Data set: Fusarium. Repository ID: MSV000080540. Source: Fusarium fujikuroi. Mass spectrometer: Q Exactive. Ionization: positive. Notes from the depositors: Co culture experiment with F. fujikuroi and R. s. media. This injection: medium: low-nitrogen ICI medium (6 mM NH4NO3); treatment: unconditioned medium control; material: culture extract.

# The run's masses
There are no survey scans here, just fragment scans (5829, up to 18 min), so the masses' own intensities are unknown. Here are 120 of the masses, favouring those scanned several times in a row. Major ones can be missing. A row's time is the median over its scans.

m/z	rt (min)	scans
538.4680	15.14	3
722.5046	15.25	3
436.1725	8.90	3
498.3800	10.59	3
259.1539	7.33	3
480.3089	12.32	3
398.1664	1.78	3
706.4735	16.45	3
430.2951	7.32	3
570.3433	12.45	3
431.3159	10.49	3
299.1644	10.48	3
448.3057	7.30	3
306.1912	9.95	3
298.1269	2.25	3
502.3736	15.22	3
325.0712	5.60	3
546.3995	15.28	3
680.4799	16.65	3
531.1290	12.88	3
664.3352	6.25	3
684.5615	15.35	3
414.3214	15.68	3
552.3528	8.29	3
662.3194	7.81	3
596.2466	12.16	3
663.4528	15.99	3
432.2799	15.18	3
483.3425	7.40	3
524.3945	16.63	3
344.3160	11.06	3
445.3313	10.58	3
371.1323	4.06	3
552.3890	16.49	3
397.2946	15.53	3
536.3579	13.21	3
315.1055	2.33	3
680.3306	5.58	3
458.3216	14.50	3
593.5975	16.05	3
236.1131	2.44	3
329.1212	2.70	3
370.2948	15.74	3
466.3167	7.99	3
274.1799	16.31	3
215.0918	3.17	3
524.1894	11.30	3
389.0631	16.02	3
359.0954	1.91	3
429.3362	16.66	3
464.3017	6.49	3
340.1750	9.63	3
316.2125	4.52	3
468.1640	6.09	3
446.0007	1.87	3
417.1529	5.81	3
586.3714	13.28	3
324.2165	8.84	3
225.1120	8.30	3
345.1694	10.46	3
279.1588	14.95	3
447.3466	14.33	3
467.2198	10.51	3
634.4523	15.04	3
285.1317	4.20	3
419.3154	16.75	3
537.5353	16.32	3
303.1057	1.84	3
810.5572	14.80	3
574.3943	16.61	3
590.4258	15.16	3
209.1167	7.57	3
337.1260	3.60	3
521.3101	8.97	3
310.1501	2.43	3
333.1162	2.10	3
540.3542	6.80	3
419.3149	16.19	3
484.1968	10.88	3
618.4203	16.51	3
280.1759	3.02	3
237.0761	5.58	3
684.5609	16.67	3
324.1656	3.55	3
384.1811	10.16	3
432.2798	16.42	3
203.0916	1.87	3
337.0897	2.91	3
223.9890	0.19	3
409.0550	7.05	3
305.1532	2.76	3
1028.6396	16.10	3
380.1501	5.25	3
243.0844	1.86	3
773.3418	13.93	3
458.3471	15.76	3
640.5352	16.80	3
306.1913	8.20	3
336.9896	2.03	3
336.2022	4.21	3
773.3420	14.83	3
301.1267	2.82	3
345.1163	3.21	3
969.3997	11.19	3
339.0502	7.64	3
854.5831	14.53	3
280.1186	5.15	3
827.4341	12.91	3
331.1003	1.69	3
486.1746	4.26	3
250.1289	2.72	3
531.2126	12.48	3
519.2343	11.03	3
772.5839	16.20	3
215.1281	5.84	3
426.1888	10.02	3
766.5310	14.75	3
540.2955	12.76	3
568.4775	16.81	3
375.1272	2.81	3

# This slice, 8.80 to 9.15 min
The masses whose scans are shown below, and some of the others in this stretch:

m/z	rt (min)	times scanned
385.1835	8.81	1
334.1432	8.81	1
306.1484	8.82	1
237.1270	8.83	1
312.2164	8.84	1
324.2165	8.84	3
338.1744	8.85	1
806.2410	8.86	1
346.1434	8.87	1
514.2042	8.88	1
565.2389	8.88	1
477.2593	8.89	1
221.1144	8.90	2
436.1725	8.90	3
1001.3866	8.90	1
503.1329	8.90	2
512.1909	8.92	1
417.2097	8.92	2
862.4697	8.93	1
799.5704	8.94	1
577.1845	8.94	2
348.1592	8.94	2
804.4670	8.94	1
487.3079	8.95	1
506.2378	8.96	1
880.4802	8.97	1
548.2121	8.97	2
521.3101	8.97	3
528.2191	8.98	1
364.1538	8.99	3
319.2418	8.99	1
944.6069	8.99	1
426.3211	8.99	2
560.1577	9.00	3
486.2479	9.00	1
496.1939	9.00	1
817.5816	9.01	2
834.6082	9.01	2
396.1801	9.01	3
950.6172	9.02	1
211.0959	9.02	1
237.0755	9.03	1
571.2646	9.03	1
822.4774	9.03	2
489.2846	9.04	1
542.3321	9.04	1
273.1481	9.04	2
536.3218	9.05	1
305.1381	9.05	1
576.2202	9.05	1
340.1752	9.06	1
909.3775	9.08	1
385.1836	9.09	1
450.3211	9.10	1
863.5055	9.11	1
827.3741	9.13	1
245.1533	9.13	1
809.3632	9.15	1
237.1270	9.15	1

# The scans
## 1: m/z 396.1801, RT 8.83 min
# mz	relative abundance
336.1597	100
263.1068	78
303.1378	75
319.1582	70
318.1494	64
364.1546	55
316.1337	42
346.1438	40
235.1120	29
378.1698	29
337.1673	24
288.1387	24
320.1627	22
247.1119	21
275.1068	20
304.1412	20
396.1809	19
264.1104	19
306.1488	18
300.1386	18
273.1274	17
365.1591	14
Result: Likely formula C23H25NO5 ([M+H]+, ion C23H26NO5+).
Peak formulas, by exact mass: 396.1809: precursor; 378.1698: C23H24NO4+; 364.1546: C22H22NO4+; 346.1438: C22H20NO3+; 337.1673: C21H23NO3+•; 336.1597: C21H22NO3+; 319.1582: C21H21NO2+•; 318.1494: C21H20NO2+; 316.1337: C21H18NO2+; 306.1488: C20H20NO2+; 303.1378: C21H19O2+; 300.1386: C21H18NO+; 288.1387: C20H18NO+; 275.1068: C19H15O2+; 273.1274: C20H17O+; 263.1068: C18H15O2+; 247.1119: C18H15O+; 235.1120: C17H15O+

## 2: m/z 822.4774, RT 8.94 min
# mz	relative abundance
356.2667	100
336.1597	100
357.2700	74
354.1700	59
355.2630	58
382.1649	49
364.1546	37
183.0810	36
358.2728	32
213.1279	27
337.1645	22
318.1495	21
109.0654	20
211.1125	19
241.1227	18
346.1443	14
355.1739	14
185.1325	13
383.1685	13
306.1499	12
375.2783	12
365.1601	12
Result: By mass alone: 109.0654 C7H9O+.

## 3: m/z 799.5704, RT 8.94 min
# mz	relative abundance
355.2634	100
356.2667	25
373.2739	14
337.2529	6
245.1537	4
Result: Best ion formula, uncertain: C48H79O9+. This ion alone may not settle the call.
Peak formulas, by exact mass: 373.2739: C24H37O3+; 355.2634: C24H35O2+; 337.2529: C24H33O+; 245.1537: C16H21O2+

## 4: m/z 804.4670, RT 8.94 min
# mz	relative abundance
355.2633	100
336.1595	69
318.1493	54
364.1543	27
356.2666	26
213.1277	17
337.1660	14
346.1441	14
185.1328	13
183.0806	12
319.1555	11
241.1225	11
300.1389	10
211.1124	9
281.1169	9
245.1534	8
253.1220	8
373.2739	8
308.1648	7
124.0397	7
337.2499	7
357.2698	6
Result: By mass alone: 124.0397 C6H6NO2+.

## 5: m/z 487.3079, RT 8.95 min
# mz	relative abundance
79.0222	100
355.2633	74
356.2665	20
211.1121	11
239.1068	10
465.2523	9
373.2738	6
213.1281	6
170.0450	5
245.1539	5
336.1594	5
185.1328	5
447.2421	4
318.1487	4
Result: Ranked ion formulas (unconfirmed): C26H47O6S+ 0.21.

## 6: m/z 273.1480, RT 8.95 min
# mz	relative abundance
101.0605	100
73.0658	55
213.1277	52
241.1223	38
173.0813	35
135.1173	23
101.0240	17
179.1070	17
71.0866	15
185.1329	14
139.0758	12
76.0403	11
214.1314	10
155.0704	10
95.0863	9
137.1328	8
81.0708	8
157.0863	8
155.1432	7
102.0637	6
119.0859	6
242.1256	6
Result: Likely formula C17H20O3 ([M+H]+, ion C17H21O3+).
Peak formulas, by exact mass: 241.1223: C16H17O2+; 213.1277: C15H17O+; 185.1329: C14H17+; 179.1070: C11H15O2+; 157.0863: C8H13O3+; 155.0704: C8H11O3+; 139.0758: C8H11O2+; 137.1328: C10H17+; 135.1173: C10H15+; 119.0859: C9H11+; 101.0605: C5H9O2+; 101.0240: C4H5O3+; 95.0863: C7H11+; 81.0708: C6H9+; 73.0658: C4H9O+; 71.0866: C5H11+

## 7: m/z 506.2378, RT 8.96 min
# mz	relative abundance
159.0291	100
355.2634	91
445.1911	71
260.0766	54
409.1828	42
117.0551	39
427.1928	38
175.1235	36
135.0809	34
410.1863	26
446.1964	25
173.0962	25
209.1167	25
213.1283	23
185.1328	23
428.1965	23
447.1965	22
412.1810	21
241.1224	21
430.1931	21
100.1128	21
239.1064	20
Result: By mass alone: 135.0809 C9H11O+, 117.0551 C5H9O3+, 100.1128 C6H14N+.

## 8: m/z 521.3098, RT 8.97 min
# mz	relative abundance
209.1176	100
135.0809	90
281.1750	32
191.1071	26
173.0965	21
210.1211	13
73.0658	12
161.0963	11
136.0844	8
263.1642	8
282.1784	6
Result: Best ion formula, uncertain: C29H45O8+.
Peak formulas, by exact mass: 281.1750: C16H25O4+; 263.1642: C16H23O3+; 209.1176: C12H17O3+; 191.1071: C12H15O2+; 173.0965: C12H13O+; 161.0963: C11H13O+; 135.0809: C9H11O+; 73.0658: C4H9O+

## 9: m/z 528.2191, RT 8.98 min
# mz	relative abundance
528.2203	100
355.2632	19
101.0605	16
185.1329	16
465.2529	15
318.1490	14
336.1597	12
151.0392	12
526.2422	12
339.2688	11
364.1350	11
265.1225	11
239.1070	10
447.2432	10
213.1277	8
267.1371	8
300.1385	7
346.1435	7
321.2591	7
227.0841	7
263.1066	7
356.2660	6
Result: By mass alone: 101.0605 C5H9O2+.

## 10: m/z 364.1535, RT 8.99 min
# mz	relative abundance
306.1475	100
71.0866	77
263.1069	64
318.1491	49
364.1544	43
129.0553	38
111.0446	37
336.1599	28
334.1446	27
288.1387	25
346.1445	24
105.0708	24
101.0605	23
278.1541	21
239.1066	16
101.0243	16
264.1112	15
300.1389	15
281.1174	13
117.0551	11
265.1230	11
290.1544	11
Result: Ion formula C22H22NO4+; adduct and structure open.
Peak formulas, by exact mass: 364.1544: precursor; 346.1445: C22H20NO3+; 336.1599: C21H22NO3+; 334.1446: C21H20NO3+; 318.1491: C21H20NO2+; 300.1389: C21H18NO+; 290.1544: C20H20NO+; 288.1387: C20H18NO+; 281.1174: C18H17O3+; 278.1541: C19H20NO+; 265.1230: C18H17O2+; 263.1069: C18H15O2+; 239.1066: C16H15O2+; 129.0553: C6H9O3+; 117.0551: C5H9O3+; 111.0446: C6H7O2+; 105.0708: C8H9+; 101.0605: C5H9O2+; 101.0243: C4H5O3+; 71.0866: C5H11+

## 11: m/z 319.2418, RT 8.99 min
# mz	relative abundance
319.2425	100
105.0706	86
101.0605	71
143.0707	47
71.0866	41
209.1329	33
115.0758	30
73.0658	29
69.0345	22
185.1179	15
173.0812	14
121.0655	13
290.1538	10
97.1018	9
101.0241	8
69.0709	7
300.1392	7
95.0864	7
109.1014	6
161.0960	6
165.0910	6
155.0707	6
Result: Best ion formula, uncertain: C24H31+. The call may need more than this one scan.

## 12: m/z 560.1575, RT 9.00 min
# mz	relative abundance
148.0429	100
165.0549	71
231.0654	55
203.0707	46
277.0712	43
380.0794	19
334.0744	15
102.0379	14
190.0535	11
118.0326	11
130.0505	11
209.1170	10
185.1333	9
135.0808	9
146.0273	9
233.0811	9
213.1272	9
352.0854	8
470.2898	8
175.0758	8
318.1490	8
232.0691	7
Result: Ranked ion formulas (unconfirmed): C27H30NO10S+ 0.47. By mass alone: 135.0808 C9H11O+, 130.0505 C5H8NO3+.

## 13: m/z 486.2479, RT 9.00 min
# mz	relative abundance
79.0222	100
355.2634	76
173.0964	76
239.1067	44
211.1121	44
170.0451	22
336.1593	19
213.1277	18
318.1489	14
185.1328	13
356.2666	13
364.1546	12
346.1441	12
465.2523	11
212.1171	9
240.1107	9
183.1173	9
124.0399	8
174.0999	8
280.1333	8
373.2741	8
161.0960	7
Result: By mass alone: 124.0399 C6H6NO2+.

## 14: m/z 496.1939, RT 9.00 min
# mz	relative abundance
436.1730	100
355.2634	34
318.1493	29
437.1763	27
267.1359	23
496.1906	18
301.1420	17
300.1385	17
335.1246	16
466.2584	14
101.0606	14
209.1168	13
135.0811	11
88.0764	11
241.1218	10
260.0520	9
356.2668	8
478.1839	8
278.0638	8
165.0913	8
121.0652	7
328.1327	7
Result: Best ion formula, uncertain: C25H31NNaO8+. This scan alone may not settle the call.
Peak formulas, by exact mass: 496.1906: precursor; 478.1839: C25H29NNaO7+; 436.1730: C23H27NNaO6+; 318.1493: C21H20NO2+; 301.1420: C16H22NaO4+; 278.0638: C11H13NNaO6+; 267.1359: C16H20NaO2+; 241.1218: C14H18NaO2+; 165.0913: C10H13O2+; 135.0811: C9H11O+; 121.0652: C8H9O+; 101.0606: C5H9O2+; 88.0764: C4H10NO+

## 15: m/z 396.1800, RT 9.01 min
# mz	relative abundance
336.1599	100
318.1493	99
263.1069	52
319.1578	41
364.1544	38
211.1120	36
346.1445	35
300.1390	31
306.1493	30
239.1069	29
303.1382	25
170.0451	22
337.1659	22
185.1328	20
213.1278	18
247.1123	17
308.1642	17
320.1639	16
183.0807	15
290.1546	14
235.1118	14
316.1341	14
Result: Likely formula C23H25NO5 ([M+H]+, ion C23H26NO5+).
Peak formulas, by exact mass: 364.1544: C22H22NO4+; 346.1445: C22H20NO3+; 336.1599: C21H22NO3+; 319.1578: C21H21NO2+•; 318.1493: C21H20NO2+; 316.1341: C21H18NO2+; 308.1642: C20H22NO2+; 306.1493: C20H20NO2+; 303.1382: C21H19O2+; 300.1390: C21H18NO+; 290.1546: C20H20NO+; 263.1069: C18H15O2+; 247.1123: C18H15O+; 239.1069: C16H15O2+; 235.1118: C17H15O+; 213.1278: C15H17O+; 211.1120: C15H15O+; 185.1328: C14H17+; 183.0807: C13H11O+; 170.0451: C7H8NO4+

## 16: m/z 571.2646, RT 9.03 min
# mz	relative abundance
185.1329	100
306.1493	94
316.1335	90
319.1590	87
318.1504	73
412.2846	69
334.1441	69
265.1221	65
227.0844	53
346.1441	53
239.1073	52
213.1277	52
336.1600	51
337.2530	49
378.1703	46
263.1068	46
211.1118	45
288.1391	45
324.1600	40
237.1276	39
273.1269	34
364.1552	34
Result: Ranked ion formulas (unconfirmed): C30H39N2O9+ 0.26.

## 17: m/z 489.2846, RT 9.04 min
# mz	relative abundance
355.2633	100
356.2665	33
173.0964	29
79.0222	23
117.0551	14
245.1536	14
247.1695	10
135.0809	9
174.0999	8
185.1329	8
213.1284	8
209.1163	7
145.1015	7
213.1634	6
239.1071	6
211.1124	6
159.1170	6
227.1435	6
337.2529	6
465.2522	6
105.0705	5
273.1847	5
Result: Best ion formula, uncertain: C28H41O7+.
Peak formulas, by exact mass: 355.2633: C24H35O2+; 337.2529: C24H33O+; 273.1847: C18H25O2+; 247.1695: C16H23O2+; 245.1536: C16H21O2+; 239.1071: C16H15O2+; 227.1435: C16H19O+; 213.1634: C16H21+; 213.1284: C15H17O+; 211.1124: C15H15O+; 185.1329: C14H17+; 173.0964: C12H13O+; 159.1170: C12H15+; 145.1015: C11H13+; 135.0809: C9H11O+; 117.0551: C5H9O3+; 105.0705: C8H9+

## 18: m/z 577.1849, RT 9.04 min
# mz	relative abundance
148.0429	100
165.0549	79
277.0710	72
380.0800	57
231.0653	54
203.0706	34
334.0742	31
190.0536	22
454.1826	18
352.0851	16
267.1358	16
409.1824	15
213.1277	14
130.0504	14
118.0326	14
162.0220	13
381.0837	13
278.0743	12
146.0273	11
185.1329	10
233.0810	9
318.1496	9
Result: Ranked ion formulas (unconfirmed): C27H33N2O10S+ 0.30. By mass alone: 130.0504 C5H8NO3+.

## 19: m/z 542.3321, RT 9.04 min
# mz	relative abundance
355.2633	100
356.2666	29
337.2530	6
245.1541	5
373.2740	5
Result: Ion formula C28H48NO9+; adduct and structure open. This ion alone may not settle the call. Some main peaks are unassigned, so the spectrum may be mixed.

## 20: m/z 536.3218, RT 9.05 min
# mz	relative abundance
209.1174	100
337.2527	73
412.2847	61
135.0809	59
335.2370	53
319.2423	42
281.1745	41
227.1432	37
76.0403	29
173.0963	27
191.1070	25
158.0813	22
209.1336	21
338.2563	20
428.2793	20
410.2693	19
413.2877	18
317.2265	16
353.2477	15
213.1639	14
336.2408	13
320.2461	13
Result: Best ion formula, uncertain: C29H46NO8+.
Peak formulas, by exact mass: 428.2793: C26H38NO4+; 412.2847: C26H38NO3+; 410.2693: C26H36NO3+; 353.2477: C24H33O2+; 337.2527: C24H33O+; 281.1745: C16H25O4+; 227.1432: C16H19O+; 213.1639: C16H21+; 209.1336: C16H17+; 209.1174: C12H17O3+; 191.1070: C12H15O2+; 173.0963: C12H13O+; 158.0813: C7H12NO3+; 135.0809: C9H11O+; 76.0403: C2H6NO2+

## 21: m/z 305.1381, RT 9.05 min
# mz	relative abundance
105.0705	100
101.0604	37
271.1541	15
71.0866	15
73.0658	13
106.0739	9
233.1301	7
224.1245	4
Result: Likely formula C17H20O5 ([M+H]+, ion C17H21O5+).
Peak formulas, by exact mass: 105.0705: C8H9+; 101.0604: C5H9O2+; 73.0658: C4H9O+; 71.0866: C5H11+

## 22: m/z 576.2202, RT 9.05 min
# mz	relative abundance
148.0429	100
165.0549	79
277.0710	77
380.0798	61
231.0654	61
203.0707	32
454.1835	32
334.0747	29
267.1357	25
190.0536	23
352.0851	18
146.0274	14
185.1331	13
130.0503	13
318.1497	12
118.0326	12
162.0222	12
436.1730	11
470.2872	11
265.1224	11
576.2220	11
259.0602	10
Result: By mass alone: 130.0503 C5H8NO3+.

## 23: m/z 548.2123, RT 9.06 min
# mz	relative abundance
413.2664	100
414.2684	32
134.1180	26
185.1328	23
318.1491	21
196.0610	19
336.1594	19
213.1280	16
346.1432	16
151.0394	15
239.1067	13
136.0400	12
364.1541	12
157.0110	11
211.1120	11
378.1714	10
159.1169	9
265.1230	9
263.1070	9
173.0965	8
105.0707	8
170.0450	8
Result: Likely formula C27H33NO11 ([M+H]+, ion C27H34NO11+).
Peak formulas, by exact mass: 378.1714: C23H24NO4+; 364.1541: C22H22NO4+; 346.1432: C19H22O6+•; 336.1594: C21H22NO3+; 318.1491: C21H20NO2+; 265.1230: C18H17O2+; 263.1070: C18H15O2+; 239.1067: C16H15O2+; 213.1280: C15H17O+; 211.1120: C15H15O+; 196.0610: C9H10NO4+; 185.1328: C14H17+; 173.0965: C12H13O+; 170.0450: C7H8NO4+; 159.1169: C12H15+; 151.0394: C8H7O3+; 136.0400: C7H6NO2+; 134.1180: C6H16NO2+; 105.0707: C8H9+

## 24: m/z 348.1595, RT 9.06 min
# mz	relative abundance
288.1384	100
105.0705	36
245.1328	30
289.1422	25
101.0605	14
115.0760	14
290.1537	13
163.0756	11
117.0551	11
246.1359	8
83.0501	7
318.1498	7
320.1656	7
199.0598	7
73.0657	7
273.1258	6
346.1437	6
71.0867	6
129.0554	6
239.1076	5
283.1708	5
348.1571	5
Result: Best ion formula, uncertain: C22H22NO3+.
Peak formulas, by exact mass: 348.1571: precursor; 320.1656: C21H22NO2+; 318.1498: C21H20NO2+; 290.1537: C20H20NO+; 288.1384: C20H18NO+; 245.1328: C19H17+; 239.1076: C16H15O2+; 163.0756: C10H11O2+; 129.0554: C6H9O3+; 117.0551: C5H9O3+; 115.0760: C6H11O2+; 105.0705: C8H9+; 101.0605: C5H9O2+; 83.0501: C5H7O+; 73.0657: C4H9O+; 71.0867: C5H11+

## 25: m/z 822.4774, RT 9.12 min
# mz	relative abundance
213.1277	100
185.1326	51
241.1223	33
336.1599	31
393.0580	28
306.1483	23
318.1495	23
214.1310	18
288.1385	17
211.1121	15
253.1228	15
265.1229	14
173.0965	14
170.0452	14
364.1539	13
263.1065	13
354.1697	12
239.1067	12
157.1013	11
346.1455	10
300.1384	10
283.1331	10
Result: By mass alone: 157.1013 C12H13+.

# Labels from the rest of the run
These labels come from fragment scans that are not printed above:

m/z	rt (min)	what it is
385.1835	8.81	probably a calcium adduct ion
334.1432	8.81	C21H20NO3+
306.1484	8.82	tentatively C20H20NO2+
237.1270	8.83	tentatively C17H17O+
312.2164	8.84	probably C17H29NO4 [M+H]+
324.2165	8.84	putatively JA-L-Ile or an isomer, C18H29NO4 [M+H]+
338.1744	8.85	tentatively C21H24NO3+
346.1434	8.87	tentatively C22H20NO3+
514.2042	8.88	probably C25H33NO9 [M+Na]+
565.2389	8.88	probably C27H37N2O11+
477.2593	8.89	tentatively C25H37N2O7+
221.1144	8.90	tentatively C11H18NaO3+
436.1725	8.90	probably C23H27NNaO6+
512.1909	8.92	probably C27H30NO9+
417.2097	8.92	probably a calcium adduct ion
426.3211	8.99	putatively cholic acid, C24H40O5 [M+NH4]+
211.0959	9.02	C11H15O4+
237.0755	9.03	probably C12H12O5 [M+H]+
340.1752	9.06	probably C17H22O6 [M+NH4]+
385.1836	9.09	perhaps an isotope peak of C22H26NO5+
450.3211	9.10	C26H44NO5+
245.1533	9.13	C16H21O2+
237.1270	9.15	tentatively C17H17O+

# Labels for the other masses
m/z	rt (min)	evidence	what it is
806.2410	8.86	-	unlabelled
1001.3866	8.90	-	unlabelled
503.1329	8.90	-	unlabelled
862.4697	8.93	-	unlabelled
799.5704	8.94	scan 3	tentatively C48H79O9+
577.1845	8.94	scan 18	unlabelled
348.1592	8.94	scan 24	tentatively C22H22NO3+
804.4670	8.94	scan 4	unlabelled
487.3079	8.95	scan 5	unlabelled
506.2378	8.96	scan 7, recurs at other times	unlabelled (perhaps background, or a peak's tail)
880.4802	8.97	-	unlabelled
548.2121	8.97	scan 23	probably C27H33NO11 [M+H]+
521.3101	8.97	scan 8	tentatively C29H45O8+
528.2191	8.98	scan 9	unlabelled
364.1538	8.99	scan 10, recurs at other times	C22H22NO4+ (perhaps background, or a peak's tail)
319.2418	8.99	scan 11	tentatively C24H31+
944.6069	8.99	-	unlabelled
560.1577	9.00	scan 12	unlabelled
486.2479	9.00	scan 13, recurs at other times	unlabelled (perhaps background, or a peak's tail)
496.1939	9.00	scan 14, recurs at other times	tentatively C25H31NNaO8+ (perhaps background, or a peak's tail)
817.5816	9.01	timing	probably [2M+H]+ of the molecule that gives 426.3211 (putatively cholic acid)
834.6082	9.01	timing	probably [2M+NH4]+ of the molecule that gives 426.3211 (putatively cholic acid)
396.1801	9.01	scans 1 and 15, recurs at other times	probably C23H25NO5 [M+H]+ (perhaps background, or a peak's tail)
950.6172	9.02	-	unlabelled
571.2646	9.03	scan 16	unlabelled
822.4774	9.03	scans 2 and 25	unlabelled
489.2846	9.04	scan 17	tentatively C28H41O7+
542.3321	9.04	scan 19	probably C28H48NO9+ (the spectrum may be mixed)
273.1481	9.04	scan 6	probably C17H20O3 [M+H]+
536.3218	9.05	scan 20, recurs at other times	tentatively C29H46NO8+ (perhaps background, or a peak's tail)
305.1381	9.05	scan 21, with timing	probably [M+H-H2O]+ of the molecule that gives 340.1752 (C17H22O6)
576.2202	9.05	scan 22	unlabelled
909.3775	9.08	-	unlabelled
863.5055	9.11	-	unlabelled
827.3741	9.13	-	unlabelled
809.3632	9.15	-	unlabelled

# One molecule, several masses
- At 8.99 min, 3 masses probably come from one molecule, putatively cholic acid (C24H40O5): 426.3211 [M+NH4]+, 817.5816 [2M+H]+ and 834.6082 [2M+NH4]+.
- At 9.06 min, 2 masses probably come from one molecule, C17H22O6: 340.1752 [M+NH4]+ and 305.1381 [M+H-H2O]+.